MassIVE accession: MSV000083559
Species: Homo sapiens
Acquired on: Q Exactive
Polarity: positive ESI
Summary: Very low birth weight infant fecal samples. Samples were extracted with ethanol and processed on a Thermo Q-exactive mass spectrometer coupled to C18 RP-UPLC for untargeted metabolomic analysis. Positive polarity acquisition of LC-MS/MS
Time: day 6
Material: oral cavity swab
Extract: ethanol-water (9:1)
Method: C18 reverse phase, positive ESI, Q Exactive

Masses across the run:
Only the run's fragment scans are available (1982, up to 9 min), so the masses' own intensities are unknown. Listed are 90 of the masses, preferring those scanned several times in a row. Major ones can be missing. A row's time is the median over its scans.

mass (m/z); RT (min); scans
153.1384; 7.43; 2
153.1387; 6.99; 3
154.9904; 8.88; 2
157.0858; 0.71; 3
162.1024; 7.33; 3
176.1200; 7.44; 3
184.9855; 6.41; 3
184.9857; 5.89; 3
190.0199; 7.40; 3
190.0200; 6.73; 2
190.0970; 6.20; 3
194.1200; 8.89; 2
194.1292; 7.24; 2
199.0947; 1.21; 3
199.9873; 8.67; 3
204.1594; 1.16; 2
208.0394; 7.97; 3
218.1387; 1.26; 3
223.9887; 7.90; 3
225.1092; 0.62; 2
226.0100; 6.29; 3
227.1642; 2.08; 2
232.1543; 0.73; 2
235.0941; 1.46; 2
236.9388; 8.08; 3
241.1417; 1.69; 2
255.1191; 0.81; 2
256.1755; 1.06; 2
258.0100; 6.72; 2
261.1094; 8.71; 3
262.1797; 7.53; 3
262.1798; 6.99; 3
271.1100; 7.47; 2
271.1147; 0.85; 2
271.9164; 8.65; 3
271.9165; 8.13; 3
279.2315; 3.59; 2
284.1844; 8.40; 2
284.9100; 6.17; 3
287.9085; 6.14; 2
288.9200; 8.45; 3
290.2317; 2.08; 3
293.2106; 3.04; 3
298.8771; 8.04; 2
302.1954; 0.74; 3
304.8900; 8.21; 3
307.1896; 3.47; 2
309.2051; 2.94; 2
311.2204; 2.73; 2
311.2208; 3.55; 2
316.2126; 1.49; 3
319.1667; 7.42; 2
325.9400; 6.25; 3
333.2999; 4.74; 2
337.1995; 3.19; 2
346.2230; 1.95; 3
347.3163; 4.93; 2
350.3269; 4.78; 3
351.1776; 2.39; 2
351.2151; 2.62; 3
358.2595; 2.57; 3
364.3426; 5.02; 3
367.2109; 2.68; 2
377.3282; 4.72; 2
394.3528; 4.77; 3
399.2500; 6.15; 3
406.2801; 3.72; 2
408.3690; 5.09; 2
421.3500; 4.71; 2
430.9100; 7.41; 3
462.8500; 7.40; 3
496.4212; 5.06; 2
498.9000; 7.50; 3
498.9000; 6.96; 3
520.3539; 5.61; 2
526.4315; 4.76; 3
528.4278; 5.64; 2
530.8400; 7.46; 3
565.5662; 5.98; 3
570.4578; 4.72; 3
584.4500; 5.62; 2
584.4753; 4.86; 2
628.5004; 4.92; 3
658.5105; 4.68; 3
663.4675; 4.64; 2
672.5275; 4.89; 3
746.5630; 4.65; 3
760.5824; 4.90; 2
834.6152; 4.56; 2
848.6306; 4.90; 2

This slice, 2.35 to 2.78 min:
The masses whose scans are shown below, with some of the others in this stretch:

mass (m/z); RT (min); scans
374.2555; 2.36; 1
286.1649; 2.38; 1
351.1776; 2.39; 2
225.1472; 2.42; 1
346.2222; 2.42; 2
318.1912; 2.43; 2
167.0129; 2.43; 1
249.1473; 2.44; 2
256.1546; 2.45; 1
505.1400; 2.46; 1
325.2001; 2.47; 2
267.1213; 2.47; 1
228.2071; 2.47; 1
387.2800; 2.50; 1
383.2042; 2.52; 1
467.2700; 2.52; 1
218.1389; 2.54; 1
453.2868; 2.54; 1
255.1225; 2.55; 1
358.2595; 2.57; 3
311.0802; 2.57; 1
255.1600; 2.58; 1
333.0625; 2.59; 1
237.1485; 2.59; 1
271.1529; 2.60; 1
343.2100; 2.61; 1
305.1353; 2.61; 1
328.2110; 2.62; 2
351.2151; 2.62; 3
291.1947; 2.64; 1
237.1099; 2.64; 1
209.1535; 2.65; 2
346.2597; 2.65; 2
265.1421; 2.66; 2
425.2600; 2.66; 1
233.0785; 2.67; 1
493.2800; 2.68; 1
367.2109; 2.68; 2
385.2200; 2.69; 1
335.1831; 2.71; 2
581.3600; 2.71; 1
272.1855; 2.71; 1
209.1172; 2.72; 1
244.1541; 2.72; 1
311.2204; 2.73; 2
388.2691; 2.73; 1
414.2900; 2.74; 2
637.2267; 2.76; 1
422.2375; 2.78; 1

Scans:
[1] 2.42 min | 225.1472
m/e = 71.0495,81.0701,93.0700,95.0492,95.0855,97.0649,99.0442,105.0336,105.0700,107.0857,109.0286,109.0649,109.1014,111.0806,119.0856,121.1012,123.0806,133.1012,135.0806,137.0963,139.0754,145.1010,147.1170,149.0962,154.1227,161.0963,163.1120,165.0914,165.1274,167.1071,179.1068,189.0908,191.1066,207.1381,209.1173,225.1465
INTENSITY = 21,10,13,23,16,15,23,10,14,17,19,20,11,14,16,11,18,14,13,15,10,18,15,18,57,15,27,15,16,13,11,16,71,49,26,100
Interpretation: Losses from the precursor: C2H4O2 to 165.1274. Low-mass fragments fit 147.1170 C11H15+, 133.1012 C10H13+, 121.1012 C9H13+, 119.0856 C9H11+, 109.1014 C8H13+, 107.0857 C8H11+, 105.0700 C8H9+, 95.0855 C7H11+, 93.0700 C7H9+, 81.0701 C6H9+, 71.0495 C4H7O+.

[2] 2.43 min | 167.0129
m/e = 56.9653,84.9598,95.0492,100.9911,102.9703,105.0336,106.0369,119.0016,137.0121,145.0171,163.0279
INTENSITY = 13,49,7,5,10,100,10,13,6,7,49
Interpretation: Reads as calcium adduct ion (CaC5H7N2O2+). This scan alone may not settle the call.

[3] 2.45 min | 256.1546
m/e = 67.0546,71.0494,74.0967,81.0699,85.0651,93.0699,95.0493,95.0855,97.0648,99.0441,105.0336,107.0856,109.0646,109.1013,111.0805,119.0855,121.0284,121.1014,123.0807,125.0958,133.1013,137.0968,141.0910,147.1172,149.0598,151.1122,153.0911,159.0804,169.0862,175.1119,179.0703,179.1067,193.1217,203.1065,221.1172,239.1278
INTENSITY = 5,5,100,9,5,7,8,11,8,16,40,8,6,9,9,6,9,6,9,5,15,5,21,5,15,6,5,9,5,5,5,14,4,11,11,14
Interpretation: Ion formula probably C13H22NO4+.
Assigned peaks: 67.0546 = C5H7+; 71.0494 = C4H7O+; 81.0699 = C6H9+; 85.0651 = C5H9O+; 93.0699 = C7H9+; 95.0493 = C6H7O+; 95.0855 = C7H11+; 97.0648 = C6H9O+; 99.0441 = C5H7O2+; 105.0336 = C7H5O+; 107.0856 = C8H11+; 109.0646 = C7H9O+; 109.1013 = C8H13+; 111.0805 = C7H11O+; 119.0855 = C9H11+; 121.0284 = C7H5O2+; 121.1014 = C9H13+; 123.0807 = C8H11O+; 125.0958 = C8H13O+; 133.1013 = C10H13+; 137.0968 = C9H13O+; 141.0910 = C8H13O2+; 147.1172 = C11H15+; 151.1122 = C10H15O+; 153.0911 = C9H13O2+; 159.0804 = C11H11O+; 169.0862 = C9H13O3+ loss of C4H9NO; 175.1119 = C12H15O+; 179.0703 = C10H11O3+; 179.1067 = C11H15O2+ loss of C2H7NO2; 193.1217 = C12H17O2+ loss of CH5NO2; 203.1065 = C13H15O2+ loss of 2 H2O + NH3; 221.1172 = C13H17O3+ loss of H2O + NH3; 239.1278 = C13H19O4+ loss of NH3

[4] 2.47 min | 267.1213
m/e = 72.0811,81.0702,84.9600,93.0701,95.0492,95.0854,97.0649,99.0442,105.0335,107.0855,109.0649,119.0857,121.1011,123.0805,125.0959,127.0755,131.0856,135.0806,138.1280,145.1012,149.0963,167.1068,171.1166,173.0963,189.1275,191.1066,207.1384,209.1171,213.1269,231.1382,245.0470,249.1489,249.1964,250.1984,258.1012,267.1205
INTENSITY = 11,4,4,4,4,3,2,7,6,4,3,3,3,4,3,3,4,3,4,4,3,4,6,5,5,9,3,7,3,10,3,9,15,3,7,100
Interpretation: Ion formula probably C12H20NaO5+.
Assigned peaks: 81.0702 = C6H9+; 93.0701 = C7H9+; 95.0492 = C6H7O+; 95.0854 = C7H11+; 97.0649 = C6H9O+; 99.0442 = C5H7O2+; 105.0335 = C7H5O+; 107.0855 = C8H11+; 109.0649 = C7H9O+; 119.0857 = C9H11+; 121.1011 = C9H13+; 123.0805 = C8H11O+; 125.0959 = C8H13O+; 127.0755 = C7H11O2+; 131.0856 = C10H11+; 135.0806 = C9H11O+; 145.1012 = C11H13+; 149.0963 = C10H13O+; 167.1068 = C10H15O2+; 173.0963 = C12H13O+; 191.1066 = C12H15O2+; 209.1171 = C12H17O3+; 267.1205 = precursor

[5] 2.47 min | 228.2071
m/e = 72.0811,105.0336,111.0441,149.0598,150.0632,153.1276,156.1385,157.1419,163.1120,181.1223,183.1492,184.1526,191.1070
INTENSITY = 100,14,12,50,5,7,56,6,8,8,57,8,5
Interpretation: Ion formula probably C12H26N3O+. This scan alone may not settle the call.
Assigned peaks: 72.0811 = C4H10N+; 105.0336 = C7H5O+; 153.1276 = C10H17O+ loss of C2H9N3; 156.1385 = C9H18NO+ loss of C3H8N2; 183.1492 = C10H19N2O+ loss of C2H7N

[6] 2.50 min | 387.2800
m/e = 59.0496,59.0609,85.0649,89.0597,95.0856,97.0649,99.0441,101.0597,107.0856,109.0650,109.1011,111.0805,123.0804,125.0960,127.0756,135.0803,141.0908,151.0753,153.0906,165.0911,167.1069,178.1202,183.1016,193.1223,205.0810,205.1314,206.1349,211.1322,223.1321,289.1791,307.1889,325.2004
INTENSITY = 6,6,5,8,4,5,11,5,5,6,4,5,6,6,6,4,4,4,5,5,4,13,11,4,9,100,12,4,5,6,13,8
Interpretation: Low-mass fragments fit 107.0856 C8H11+, 89.0597 C4H9O2+, 59.0609 C2H7N2+, 59.0496 C3H7O+.

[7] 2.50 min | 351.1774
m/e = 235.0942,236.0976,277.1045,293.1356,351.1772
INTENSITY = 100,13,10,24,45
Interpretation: C17H28NaO6+; most likely C17H28O6 as [M+Na]+. No structure assigned.
Assigned peaks: 235.0942 = C11H16NaO4+; 277.1045 = C13H18NaO5+ loss of C4H10O; 293.1356 = C14H22NaO5+ loss of C3H6O; 351.1772 = precursor

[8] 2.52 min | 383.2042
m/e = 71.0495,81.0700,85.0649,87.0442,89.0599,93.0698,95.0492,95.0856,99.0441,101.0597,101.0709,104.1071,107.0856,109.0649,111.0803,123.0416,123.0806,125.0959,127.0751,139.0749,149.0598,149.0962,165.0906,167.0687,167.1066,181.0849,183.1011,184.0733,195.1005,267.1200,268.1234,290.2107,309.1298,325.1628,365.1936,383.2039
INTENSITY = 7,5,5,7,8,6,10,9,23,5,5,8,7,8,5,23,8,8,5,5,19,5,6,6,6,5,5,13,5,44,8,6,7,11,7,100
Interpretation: Ion formula probably C20H31O7+. This scan alone may not settle the call.
Assigned peaks: 71.0495 = C4H7O+; 81.0700 = C6H9+; 85.0649 = C5H9O+; 87.0442 = C4H7O2+; 89.0599 = C4H9O2+; 93.0698 = C7H9+; 95.0492 = C6H7O+; 95.0856 = C7H11+; 99.0441 = C5H7O2+; 101.0597 = C5H9O2+; 107.0856 = C8H11+; 109.0649 = C7H9O+; 111.0803 = C7H11O+; 123.0806 = C8H11O+; 125.0959 = C8H13O+; 127.0751 = C7H11O2+; 139.0749 = C8H11O2+; 149.0598 = C9H9O2+; 149.0962 = C10H13O+; 165.0906 = C10H13O2+; 167.1066 = C10H15O2+; 181.0849 = C10H13O3+; 183.1011 = C10H15O3+; 195.1005 = C11H15O3+; 325.1628 = C17H25O6+ loss of C3H6O; 383.2039 = precursor

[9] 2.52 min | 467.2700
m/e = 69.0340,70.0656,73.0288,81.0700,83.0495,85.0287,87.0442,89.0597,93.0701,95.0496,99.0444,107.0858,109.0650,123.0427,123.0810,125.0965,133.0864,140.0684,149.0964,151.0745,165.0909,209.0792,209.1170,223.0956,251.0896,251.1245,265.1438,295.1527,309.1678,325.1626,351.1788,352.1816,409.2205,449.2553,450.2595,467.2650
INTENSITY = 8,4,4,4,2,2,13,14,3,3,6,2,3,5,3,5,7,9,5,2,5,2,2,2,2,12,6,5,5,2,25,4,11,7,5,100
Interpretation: Low-mass fragments fit 133.0864 C6H13O3+, 125.0965 C8H13O+, 123.0810 C8H11O+, 107.0858 C8H11+, 99.0444 C5H7O2+, 95.0496 C6H7O+, 93.0701 C7H9+, 89.0597 C4H9O2+, 87.0442 C4H7O2+, 85.0287 C4H5O2+, 83.0495 C5H7O+, 81.0700 C6H9+, 73.0288 C3H5O2+, 70.0656 C4H8N+, 69.0340 C4H5O+. Often a marker: 133.0864 (polyethylene glycol unit), 89.0597 (polyethylene glycol unit), 70.0656 (proline immonium); isomers are possible.

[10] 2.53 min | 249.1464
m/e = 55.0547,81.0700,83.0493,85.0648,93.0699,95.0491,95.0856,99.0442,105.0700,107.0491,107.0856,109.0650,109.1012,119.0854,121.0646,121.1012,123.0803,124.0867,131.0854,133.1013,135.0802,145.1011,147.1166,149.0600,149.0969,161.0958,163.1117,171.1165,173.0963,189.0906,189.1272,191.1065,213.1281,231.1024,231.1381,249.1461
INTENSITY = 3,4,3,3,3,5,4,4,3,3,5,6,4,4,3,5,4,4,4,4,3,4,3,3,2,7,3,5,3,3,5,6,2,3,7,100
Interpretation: C13H22NaO3+; most likely C13H22O3 as [M+Na]+. No structure assigned. This scan alone may not settle the call.
Assigned peaks: 55.0547 = C4H7+; 81.0700 = C6H9+; 83.0493 = C5H7O+; 85.0648 = C5H9O+; 93.0699 = C7H9+; 95.0491 = C6H7O+; 95.0856 = C7H11+; 99.0442 = C5H7O2+; 105.0700 = C8H9+; 107.0491 = C7H7O+; 107.0856 = C8H11+; 109.0650 = C7H9O+; 109.1012 = C8H13+; 119.0854 = C9H11+; 121.0646 = C8H9O+; 121.1012 = C9H13+; 123.0803 = C8H11O+; 131.0854 = C10H11+; 133.1013 = C10H13+; 135.0802 = C9H11O+; 145.1011 = C11H13+; 147.1166 = C11H15+; 149.0969 = C10H13O+; 161.0958 = C11H13O+; 163.1117 = C11H15O+; 171.1165 = C13H15+; 189.1272 = C13H17O+; 249.1461 = precursor

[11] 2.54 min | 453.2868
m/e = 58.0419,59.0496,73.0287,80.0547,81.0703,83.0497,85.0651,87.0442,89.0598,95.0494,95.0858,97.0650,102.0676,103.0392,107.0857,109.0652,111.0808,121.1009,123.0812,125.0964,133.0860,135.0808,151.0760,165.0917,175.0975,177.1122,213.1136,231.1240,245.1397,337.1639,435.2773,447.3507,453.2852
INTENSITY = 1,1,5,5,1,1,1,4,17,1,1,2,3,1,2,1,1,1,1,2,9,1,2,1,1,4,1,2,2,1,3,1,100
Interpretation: Ion formula probably C25H41O7+. This scan alone may not settle the call.
Assigned peaks: 59.0496 = C3H7O+; 73.0287 = C3H5O2+; 81.0703 = C6H9+; 83.0497 = C5H7O+; 85.0651 = C5H9O+; 87.0442 = C4H7O2+; 95.0494 = C6H7O+; 95.0858 = C7H11+; 97.0650 = C6H9O+; 103.0392 = C4H7O3+; 107.0857 = C8H11+; 109.0652 = C7H9O+; 111.0808 = C7H11O+; 121.1009 = C9H13+; 123.0812 = C8H11O+; 125.0964 = C8H13O+; 135.0808 = C9H11O+; 151.0760 = C9H11O2+; 165.0917 = C10H13O2+; 175.0975 = C8H15O4+; 213.1136 = C11H17O4+; 231.1240 = C11H19O5+; 245.1397 = C12H21O5+; 337.1639 = C18H25O6+; 435.2773 = C25H39O6+ loss of H2O; 453.2852 = precursor

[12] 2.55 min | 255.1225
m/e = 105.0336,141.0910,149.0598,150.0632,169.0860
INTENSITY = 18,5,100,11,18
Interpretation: [M+H]+ of C13H18O5; best candidate, uncertain: 2-[2-(2-hydroxyethoxy)ethoxy]ethyl benzoate, O=C(OCCOCCOCCO)c1ccccc1. Class: Benzene and substituted derivatives.
Assigned peaks: 105.0336 = C7H5O+; 141.0910 = C8H13O2+; 149.0598 = C9H9O2+; 169.0860 = C9H13O3+ loss of C4H6O2
Structure candidates for C13H18O5 [M+H]+, most likely first: 0.62 2-[2-(2-hydroxyethoxy)ethoxy]ethyl benzoate, O=C(OCCOCCOCCO)c1ccccc1; 0.38 not listed

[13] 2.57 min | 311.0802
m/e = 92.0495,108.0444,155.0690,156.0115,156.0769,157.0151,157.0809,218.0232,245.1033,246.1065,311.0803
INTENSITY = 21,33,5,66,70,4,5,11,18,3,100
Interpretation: [M+H]+, C12H14N4O4S, COc1cc(NS(=O)(=O)c2ccc(N)cc2)nc(OC)n1, Sulfadimethoxine [level 2] Could also be Sulfadoxine (COc1ncnc(NS(=O)(=O)c2ccc(N)cc2)c1OC). Class: Benzenoids / Benzene and substituted derivatives.
Assigned peaks: 92.0495 = C6H6N+; 108.0444 = C6H6NO+; 156.0115 = C6H6NO2S+; 156.0769 = C6H10N3O2+; 218.0232 = C6H8N3O4S+ loss of C6H7N; 245.1033 = C12H13N4O2+ loss of H2O2S; 311.0803 = precursor

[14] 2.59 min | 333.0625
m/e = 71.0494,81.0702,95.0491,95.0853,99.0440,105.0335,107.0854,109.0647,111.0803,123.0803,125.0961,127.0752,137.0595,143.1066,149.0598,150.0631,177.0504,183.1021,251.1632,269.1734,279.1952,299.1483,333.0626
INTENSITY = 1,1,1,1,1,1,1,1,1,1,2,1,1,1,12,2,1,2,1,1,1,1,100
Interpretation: Comes out with scan 13, and the two masses fit one molecule, C12H14N4O4S, as [M+H]+ there and [M+Na]+ here. [M+Na]+ of C12H14N4O4S; best candidate, uncertain: Sulfadimethoxine, COc1cc(NS(=O)(=O)c2ccc(N)cc2)nc(OC)n1. Class: Benzene and substituted derivatives. This ion alone may not settle the call.
Assigned peaks: 71.0494 = C4H7O+; 81.0702 = C6H9+; 95.0491 = C6H7O+; 95.0853 = C7H11+; 99.0440 = C5H7O2+; 105.0335 = C7H5O+; 107.0854 = C8H11+; 109.0647 = C7H9O+; 111.0803 = C7H11O+; 123.0803 = C8H11O+; 125.0961 = C8H13O+; 127.0752 = C7H11O2+; 137.0595 = C8H9O2+; 149.0598 = C9H9O2+; 183.1021 = C11H14NNa+•; 333.0626 = precursor

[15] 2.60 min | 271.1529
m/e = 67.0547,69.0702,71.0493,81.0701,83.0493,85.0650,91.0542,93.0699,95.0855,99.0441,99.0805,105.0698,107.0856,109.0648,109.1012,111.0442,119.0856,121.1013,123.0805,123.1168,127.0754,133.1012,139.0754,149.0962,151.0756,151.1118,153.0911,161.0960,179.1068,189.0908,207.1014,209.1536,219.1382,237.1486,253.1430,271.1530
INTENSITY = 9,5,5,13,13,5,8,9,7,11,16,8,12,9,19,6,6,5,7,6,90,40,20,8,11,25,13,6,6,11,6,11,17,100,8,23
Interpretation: Ion formula probably C14H23O5+. This scan alone may not settle the call.
Assigned peaks: 67.0547 = C5H7+; 69.0702 = C5H9+; 71.0493 = C4H7O+; 81.0701 = C6H9+; 83.0493 = C5H7O+; 85.0650 = C5H9O+; 91.0542 = C7H7+; 93.0699 = C7H9+; 95.0855 = C7H11+; 99.0441 = C5H7O2+; 99.0805 = C6H11O+; 105.0698 = C8H9+; 107.0856 = C8H11+; 109.0648 = C7H9O+; 109.1012 = C8H13+; 111.0442 = C6H7O2+; 119.0856 = C9H11+; 121.1013 = C9H13+; 123.0805 = C8H11O+; 123.1168 = C9H15+; 127.0754 = C7H11O2+; 133.1012 = C10H13+; 139.0754 = C8H11O2+; 149.0962 = C10H13O+; 151.0756 = C9H11O2+; 151.1118 = C10H15O+; 153.0911 = C9H13O2+; 161.0960 = C11H13O+; 179.1068 = C11H15O2+ loss of C3H8O3; 189.0908 = C12H13O2+; 207.1014 = C12H15O3+; 209.1536 = C13H21O2+ loss of CH2O3; 253.1430 = C14H21O4+ loss of H2O; 271.1530 = precursor

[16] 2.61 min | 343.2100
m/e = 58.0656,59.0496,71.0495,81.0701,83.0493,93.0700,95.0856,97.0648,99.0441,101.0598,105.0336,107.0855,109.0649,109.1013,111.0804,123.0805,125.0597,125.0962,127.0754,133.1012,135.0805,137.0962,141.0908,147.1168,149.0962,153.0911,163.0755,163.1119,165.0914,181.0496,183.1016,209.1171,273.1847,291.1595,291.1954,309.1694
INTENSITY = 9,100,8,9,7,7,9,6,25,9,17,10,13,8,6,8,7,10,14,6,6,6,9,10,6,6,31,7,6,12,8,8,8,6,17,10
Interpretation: Ion formula probably C18H31O6+.
Assigned peaks: 59.0496 = C3H7O+; 71.0495 = C4H7O+; 81.0701 = C6H9+; 83.0493 = C5H7O+; 93.0700 = C7H9+; 95.0856 = C7H11+; 97.0648 = C6H9O+; 99.0441 = C5H7O2+; 101.0598 = C5H9O2+; 105.0336 = C7H5O+; 107.0855 = C8H11+; 109.0649 = C7H9O+; 109.1013 = C8H13+; 111.0804 = C7H11O+; 123.0805 = C8H11O+; 125.0597 = C7H9O2+; 125.0962 = C8H13O+; 127.0754 = C7H11O2+; 133.1012 = C10H13+; 135.0805 = C9H11O+; 137.0962 = C9H13O+; 141.0908 = C8H13O2+; 147.1168 = C11H15+; 149.0962 = C10H13O+; 153.0911 = C9H13O2+; 163.0755 = C10H11O2+; 163.1119 = C11H15O+; 165.0914 = C10H13O2+; 181.0496 = C9H9O4+; 183.1016 = C10H15O3+; 209.1171 = C12H17O3+; 291.1595 = C17H23O4+; 309.1694 = C17H25O5+

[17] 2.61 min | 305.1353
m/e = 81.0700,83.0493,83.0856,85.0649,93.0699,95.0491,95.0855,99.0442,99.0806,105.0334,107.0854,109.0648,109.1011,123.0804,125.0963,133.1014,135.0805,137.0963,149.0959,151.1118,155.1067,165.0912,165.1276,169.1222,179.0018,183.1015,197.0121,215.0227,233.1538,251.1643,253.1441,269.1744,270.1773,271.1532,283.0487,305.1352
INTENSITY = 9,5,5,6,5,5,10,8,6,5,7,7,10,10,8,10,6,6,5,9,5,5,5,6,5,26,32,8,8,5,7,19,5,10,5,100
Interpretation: C15H22NaO5+; most likely C15H22O5 as [M+Na]+. No structure assigned.
Assigned peaks: 81.0700 = C6H9+; 83.0493 = C5H7O+; 83.0856 = C6H11+; 85.0649 = C5H9O+; 93.0699 = C7H9+; 95.0491 = C6H7O+; 95.0855 = C7H11+; 99.0442 = C5H7O2+; 99.0806 = C6H11O+; 105.0334 = C7H5O+; 107.0854 = C8H11+; 109.0648 = C7H9O+; 109.1011 = C8H13+; 123.0804 = C8H11O+; 125.0963 = C8H13O+; 133.1014 = C10H13+; 135.0805 = C9H11O+; 137.0963 = C9H13O+; 149.0959 = C10H13O+; 151.1118 = C10H15O+; 155.1067 = C9H15O2+; 165.0912 = C10H13O2+; 165.1276 = C11H17O+; 169.1222 = C10H17O2+; 183.1015 = C10H15O3+; 253.1441 = C14H21O4+ loss of CHNaO; 305.1352 = precursor

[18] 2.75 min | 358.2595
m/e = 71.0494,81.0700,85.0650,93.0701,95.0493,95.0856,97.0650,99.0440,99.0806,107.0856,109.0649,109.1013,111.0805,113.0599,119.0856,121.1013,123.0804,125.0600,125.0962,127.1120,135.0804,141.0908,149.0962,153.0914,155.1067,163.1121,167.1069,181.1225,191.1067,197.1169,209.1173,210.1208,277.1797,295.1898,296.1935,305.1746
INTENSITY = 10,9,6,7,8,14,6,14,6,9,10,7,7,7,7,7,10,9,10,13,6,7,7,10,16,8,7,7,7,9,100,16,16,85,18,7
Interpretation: C19H36NO5+; most likely C19H32O5 as [M+NH4]+. No structure assigned. This scan alone may not settle the call.
Assigned peaks: 71.0494 = C4H7O+; 81.0700 = C6H9+; 85.0650 = C5H9O+; 93.0701 = C7H9+; 95.0493 = C6H7O+; 95.0856 = C7H11+; 97.0650 = C6H9O+; 99.0440 = C5H7O2+; 99.0806 = C6H11O+; 107.0856 = C8H11+; 109.0649 = C7H9O+; 109.1013 = C8H13+; 111.0805 = C7H11O+; 113.0599 = C6H9O2+; 119.0856 = C9H11+; 121.1013 = C9H13+; 123.0804 = C8H11O+; 125.0600 = C7H9O2+; 125.0962 = C8H13O+; 127.1120 = C8H15O+; 135.0804 = C9H11O+; 141.0908 = C8H13O2+; 149.0962 = C10H13O+; 153.0914 = C9H13O2+; 155.1067 = C9H15O2+; 163.1121 = C11H15O+; 167.1069 = C10H15O2+; 181.1225 = C11H17O2+; 191.1067 = C12H15O2+; 197.1169 = C11H17O3+; 277.1797 = C17H25O3+; 295.1898 = C17H27O4+

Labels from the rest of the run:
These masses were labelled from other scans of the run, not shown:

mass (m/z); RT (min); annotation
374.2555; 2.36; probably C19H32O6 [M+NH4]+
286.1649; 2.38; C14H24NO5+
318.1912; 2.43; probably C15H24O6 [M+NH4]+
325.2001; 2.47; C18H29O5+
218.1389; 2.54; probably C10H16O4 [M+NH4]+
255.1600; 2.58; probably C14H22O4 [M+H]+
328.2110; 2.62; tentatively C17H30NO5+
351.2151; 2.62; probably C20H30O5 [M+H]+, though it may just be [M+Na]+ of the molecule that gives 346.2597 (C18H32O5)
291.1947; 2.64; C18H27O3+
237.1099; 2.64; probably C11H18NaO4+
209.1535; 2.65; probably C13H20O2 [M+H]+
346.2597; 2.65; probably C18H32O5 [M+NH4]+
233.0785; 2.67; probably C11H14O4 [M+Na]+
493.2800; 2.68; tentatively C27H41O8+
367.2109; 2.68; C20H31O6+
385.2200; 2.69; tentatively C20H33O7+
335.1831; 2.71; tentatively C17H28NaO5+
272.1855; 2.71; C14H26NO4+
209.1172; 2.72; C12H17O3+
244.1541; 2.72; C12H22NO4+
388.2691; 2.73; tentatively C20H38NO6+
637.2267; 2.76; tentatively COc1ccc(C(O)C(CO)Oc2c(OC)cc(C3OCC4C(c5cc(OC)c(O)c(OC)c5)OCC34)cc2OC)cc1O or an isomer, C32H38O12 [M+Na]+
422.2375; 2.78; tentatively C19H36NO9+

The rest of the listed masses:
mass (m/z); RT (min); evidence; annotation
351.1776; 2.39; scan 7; probably C17H28O6 [M+Na]+
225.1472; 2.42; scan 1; unknown
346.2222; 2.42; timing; probably [M+NH4]+ of the molecule that gives 351.1776 (C17H28O6)
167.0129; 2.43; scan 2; probably a calcium adduct ion
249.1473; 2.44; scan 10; probably C13H22O3 [M+Na]+
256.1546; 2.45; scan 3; tentatively C13H22NO4+
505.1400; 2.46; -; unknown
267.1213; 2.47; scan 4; tentatively C12H20NaO5+
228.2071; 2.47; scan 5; tentatively C12H26N3O+
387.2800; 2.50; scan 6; unknown
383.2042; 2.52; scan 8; tentatively C20H31O7+
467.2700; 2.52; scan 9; unknown
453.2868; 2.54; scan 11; tentatively C25H41O7+
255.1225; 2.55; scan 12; tentatively 2-[2-(2-hydroxyethoxy)ethoxy]ethyl benzoate, C13H18O5 [M+H]+, usually a lab contaminant
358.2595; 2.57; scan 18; probably C19H32O5 [M+NH4]+
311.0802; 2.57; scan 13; putatively Sulfadimethoxine or an isomer, C12H14N4O4S [M+H]+, often an added standard
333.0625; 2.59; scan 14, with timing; probably [M+Na]+ of the molecule that gives 311.0802 (putatively Sulfadimethoxine or an isomer), often an added standard
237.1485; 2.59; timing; probably [M+H-H2O]+ of the molecule that gives 255.1600 (C14H22O4)
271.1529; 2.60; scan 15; tentatively C14H23O5+
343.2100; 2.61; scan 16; tentatively C18H31O6+
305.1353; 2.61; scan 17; probably C15H22O5 [M+Na]+
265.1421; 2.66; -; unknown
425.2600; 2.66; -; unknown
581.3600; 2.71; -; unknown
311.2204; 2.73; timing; probably [M+H-H2O]+ of the molecule that gives 346.2597 (C18H32O5)
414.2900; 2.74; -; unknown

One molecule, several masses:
- At 2.39 min, 2 masses probably come from one molecule, C17H28O6: 351.1776 [M+Na]+ and 346.2222 [M+NH4]+.
- At 2.57 min, 2 masses probably come from one molecule, putatively Sulfadimethoxine or an isomer (C12H14N4O4S), often an added standard: 311.0802 [M+H]+ and 333.0625 [M+Na]+.
- At 2.58 min, 2 masses probably come from one molecule, C14H22O4: 255.1600 [M+H]+ and 237.1485 [M+H-H2O]+.
- At 2.65 min, 2 masses probably come from one molecule, C18H32O5: 346.2597 [M+NH4]+ and 311.2204 [M+H-H2O]+.